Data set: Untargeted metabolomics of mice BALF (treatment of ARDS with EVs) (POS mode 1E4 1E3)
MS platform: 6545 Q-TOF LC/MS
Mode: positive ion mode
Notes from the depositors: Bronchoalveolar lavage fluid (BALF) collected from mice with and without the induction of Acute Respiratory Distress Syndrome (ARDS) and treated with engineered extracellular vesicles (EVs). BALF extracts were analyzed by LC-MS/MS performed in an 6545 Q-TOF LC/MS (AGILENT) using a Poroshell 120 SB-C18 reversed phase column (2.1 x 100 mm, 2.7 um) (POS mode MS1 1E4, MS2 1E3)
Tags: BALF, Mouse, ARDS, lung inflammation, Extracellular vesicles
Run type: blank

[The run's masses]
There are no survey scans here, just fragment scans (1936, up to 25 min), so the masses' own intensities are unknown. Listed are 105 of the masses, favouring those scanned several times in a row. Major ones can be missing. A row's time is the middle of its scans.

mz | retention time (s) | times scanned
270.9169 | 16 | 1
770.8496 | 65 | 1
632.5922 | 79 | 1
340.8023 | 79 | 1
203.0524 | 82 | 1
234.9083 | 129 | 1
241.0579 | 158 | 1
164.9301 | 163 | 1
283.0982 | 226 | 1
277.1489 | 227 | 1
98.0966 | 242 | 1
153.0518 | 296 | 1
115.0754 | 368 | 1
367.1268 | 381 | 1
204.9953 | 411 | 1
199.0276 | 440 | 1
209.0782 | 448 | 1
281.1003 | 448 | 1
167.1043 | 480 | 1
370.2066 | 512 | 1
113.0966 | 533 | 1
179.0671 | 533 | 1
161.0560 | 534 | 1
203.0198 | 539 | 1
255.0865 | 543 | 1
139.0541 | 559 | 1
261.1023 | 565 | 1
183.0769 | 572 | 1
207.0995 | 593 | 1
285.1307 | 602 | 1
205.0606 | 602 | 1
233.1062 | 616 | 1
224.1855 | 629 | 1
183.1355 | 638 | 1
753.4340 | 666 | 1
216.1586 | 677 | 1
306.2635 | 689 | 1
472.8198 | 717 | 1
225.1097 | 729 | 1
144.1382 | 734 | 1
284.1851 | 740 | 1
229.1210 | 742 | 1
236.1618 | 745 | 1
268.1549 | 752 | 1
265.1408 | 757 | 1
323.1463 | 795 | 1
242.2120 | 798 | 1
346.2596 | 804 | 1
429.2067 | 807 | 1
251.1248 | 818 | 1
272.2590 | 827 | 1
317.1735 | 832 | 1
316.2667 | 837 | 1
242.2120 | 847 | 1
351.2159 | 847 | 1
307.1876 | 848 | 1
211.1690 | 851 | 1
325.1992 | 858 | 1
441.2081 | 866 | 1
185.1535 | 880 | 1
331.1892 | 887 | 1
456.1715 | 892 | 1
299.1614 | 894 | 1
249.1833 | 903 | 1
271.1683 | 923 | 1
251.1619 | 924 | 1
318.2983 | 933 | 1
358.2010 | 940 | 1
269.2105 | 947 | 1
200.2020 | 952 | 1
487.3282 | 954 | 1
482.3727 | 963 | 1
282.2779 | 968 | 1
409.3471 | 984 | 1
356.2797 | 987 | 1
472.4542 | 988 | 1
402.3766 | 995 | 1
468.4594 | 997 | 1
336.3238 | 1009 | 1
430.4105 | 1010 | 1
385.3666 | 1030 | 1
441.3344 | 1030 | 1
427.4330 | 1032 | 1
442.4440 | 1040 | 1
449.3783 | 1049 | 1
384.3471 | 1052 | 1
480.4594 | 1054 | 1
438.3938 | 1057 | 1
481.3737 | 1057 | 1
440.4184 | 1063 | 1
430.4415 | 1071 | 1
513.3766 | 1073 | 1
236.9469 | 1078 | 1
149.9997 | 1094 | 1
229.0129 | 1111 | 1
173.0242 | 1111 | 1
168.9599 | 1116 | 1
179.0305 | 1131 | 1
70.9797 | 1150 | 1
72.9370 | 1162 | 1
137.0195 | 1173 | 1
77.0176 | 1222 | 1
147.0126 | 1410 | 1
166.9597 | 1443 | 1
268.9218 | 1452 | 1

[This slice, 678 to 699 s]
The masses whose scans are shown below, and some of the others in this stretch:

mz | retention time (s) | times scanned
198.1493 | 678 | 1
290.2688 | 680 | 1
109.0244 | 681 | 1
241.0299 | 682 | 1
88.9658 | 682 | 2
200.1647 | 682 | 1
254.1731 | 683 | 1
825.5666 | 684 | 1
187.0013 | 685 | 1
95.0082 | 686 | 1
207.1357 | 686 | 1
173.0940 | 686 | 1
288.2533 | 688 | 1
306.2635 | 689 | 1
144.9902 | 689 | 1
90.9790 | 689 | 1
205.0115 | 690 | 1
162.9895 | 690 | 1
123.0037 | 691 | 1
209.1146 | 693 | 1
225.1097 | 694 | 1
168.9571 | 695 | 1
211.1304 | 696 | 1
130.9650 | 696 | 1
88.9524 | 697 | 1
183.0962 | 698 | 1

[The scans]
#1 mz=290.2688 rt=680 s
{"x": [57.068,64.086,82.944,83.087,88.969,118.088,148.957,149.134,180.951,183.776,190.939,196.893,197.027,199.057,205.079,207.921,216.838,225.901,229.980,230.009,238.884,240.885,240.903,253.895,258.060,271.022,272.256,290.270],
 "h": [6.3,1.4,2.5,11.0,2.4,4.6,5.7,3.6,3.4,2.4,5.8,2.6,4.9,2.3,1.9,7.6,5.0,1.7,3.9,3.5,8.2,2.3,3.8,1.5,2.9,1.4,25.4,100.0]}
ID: Best ion formula, uncertain: C16H36NO3+. This scan alone may not settle the call.

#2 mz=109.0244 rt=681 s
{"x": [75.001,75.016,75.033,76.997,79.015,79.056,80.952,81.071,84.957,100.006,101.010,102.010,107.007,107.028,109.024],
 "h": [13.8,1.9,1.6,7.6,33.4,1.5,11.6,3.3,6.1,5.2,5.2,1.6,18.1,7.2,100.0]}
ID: Neutral losses: CH4O to 76.997.

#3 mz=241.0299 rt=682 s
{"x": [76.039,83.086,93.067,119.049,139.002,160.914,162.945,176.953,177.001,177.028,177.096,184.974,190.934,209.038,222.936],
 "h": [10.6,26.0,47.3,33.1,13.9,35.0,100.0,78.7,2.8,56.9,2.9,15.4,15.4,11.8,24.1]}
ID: No confident match or formula.

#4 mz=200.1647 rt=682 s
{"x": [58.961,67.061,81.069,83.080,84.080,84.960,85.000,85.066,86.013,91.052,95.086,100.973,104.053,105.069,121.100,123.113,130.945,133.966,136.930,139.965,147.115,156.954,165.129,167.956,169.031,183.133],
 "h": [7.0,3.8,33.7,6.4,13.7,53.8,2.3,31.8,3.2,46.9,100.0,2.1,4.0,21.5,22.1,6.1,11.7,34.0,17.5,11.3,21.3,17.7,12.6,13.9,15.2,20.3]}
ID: Composition C11H22NO2+; not identified further. Much of the strong signal is not assigned to this ion.

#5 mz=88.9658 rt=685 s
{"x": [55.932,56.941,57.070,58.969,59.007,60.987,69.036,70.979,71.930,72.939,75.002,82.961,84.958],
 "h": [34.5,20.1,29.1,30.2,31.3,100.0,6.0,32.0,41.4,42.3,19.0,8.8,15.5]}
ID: Reads as inorganic or metal-containing ion.

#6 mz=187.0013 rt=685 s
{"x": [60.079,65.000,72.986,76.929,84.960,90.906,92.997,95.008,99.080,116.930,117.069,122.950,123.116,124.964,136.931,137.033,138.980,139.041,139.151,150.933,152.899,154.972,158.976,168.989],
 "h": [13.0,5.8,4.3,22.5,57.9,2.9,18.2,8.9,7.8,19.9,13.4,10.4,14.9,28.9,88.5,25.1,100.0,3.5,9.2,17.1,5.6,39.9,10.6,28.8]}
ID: Reads as inorganic or metal-containing ion.

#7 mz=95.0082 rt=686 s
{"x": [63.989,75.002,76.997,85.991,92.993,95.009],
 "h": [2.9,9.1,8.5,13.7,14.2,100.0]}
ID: Neutral losses: H2O to 76.997, HF to 75.002.

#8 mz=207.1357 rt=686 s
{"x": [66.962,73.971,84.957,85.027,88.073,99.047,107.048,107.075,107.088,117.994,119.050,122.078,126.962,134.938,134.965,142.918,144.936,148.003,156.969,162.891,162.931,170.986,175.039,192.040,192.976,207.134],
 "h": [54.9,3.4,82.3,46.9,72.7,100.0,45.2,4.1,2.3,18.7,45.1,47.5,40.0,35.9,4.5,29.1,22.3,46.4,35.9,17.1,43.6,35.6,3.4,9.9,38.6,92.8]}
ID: Best ion formula, uncertain: C11H20NaO2+. This ion alone may not settle the call. Much of the strong signal is not assigned to this ion.

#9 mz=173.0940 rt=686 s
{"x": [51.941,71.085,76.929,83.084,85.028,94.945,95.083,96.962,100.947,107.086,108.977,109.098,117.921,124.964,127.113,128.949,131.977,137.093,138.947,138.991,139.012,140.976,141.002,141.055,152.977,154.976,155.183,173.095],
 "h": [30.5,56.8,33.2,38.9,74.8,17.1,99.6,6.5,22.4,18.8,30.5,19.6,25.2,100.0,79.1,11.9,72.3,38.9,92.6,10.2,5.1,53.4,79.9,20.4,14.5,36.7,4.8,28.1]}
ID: Not annotated.

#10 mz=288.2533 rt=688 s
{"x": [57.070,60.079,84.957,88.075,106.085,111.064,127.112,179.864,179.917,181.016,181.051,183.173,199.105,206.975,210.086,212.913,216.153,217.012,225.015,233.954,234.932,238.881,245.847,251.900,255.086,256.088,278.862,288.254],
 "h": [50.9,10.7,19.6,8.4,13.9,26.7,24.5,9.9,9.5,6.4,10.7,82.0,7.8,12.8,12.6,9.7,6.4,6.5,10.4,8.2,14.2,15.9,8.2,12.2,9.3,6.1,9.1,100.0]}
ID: Best ion formula, uncertain: C16H34NO3+.

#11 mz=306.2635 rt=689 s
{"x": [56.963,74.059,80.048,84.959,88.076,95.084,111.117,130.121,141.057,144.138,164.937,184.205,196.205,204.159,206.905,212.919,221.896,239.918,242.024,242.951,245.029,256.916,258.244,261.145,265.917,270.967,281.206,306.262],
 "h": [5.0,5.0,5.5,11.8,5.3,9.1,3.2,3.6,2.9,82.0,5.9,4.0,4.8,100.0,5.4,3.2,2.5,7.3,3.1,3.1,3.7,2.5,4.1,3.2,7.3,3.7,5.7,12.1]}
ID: Best ion formula, uncertain: C16H36NO4+. This ion alone may not settle the call.
Assigned peaks: 74.059 C3H8NO+ | 80.048 C5H6N+ | 88.076 C4H10NO+ | 144.138 C8H18NO+ (loss of C8H18O3) | 184.205 C12H26N+ (loss of C4H10O4) | 196.205 C13H26N+ | 204.159 C10H22NO3+ (loss of C6H14O) | 258.244 C15H32NO2+ (loss of CH4O2) | 306.262 C16H36NO4+ precursor

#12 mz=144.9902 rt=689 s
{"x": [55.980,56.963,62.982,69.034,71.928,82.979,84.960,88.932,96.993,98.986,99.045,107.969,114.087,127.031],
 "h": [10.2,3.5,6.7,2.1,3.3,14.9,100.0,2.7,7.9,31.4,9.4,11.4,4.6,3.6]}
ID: Reads as inorganic or metal-containing ion.

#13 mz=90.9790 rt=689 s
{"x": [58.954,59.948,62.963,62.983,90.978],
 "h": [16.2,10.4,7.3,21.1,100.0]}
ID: Reads as salt cluster ion. This scan alone may not settle the call.

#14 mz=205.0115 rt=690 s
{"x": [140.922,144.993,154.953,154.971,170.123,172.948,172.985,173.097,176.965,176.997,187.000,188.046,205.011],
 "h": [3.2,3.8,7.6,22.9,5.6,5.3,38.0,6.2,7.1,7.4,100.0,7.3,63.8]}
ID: Best ion formula, uncertain: C3H10O8P+. This ion alone may not settle the call.
Assigned peaks: 172.985 C2H6O7P+ (loss of CH4O) | 187.000 C3H8O7P+ (loss of H2O) | 205.011 C3H10O8P+ precursor

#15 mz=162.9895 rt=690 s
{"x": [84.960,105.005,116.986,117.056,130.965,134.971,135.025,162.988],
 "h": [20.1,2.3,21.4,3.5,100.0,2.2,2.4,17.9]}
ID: Reads as inorganic or metal-containing ion.

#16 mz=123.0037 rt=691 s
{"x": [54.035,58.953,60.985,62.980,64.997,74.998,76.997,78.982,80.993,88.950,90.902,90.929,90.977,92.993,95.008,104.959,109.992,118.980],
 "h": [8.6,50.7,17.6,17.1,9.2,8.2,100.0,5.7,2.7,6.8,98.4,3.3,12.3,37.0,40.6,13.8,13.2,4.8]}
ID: Reads as inorganic or metal-containing ion. This scan alone may not settle the call.

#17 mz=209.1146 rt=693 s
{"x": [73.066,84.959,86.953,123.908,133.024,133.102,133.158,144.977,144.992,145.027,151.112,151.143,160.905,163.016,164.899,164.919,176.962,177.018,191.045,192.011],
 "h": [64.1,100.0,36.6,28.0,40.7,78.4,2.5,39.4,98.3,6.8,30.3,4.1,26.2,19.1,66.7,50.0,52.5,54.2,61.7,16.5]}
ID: No confident match or formula.

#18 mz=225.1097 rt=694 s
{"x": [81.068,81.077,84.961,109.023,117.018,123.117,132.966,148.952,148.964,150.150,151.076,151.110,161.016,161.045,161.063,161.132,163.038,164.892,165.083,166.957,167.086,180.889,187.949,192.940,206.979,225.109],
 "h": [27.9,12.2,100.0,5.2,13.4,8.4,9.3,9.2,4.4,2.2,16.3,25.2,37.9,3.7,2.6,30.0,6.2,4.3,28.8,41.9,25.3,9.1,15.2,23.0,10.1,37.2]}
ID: Neutral losses: C2H2O3 to 151.110.

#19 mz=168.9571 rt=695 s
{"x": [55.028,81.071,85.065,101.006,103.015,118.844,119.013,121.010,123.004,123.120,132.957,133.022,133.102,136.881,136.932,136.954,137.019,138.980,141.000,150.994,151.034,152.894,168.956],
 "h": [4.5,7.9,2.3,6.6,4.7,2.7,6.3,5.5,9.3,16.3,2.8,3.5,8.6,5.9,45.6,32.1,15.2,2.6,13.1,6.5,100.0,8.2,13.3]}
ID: Neutral losses: CH4O to 136.932.

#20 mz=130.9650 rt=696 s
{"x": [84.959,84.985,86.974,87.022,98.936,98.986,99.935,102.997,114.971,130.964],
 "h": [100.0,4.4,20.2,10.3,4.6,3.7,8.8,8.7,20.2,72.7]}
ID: Neutral losses: CO2 to 86.974, CH2O2 to 84.959.

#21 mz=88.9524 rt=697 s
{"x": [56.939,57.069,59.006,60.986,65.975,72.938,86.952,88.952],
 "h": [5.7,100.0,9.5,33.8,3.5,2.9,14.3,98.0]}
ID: Reads as inorganic or metal-containing ion.

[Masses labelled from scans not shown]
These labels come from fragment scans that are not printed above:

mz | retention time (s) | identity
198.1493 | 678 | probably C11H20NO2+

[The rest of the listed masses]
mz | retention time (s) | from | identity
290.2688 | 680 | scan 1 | tentatively C16H36NO3+
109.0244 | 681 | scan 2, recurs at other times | unlabelled (perhaps background, or a peak's tail)
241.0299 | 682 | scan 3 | unlabelled
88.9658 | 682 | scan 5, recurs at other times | probably an inorganic or metal-containing ion (perhaps background, or a peak's tail)
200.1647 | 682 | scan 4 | probably C11H22NO2+ (the spectrum may be mixed)
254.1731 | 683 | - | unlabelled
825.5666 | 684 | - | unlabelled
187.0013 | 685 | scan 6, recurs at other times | probably an inorganic or metal-containing ion (perhaps background, or a peak's tail)
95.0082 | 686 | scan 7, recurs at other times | unlabelled (perhaps background, or a peak's tail)
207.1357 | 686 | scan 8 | tentatively C11H20NaO2+ (the spectrum may be mixed)
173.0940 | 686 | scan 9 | unlabelled
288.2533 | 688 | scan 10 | tentatively C16H34NO3+
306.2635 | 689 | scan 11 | tentatively C16H36NO4+
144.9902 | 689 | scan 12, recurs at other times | probably an inorganic or metal-containing ion (perhaps background, or a peak's tail)
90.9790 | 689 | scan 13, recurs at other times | probably a salt cluster ion (perhaps background, or a peak's tail)
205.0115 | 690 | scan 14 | tentatively C3H10O8P+
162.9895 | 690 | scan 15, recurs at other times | probably an inorganic or metal-containing ion (perhaps background, or a peak's tail)
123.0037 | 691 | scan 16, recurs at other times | probably an inorganic or metal-containing ion (perhaps background, or a peak's tail)
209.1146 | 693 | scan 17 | unlabelled
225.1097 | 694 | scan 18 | unlabelled
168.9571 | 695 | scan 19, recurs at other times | unlabelled (perhaps background, or a peak's tail)
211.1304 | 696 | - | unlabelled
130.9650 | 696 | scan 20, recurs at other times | unlabelled (perhaps background, or a peak's tail)
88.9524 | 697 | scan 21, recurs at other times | probably an inorganic or metal-containing ion (perhaps background, or a peak's tail)
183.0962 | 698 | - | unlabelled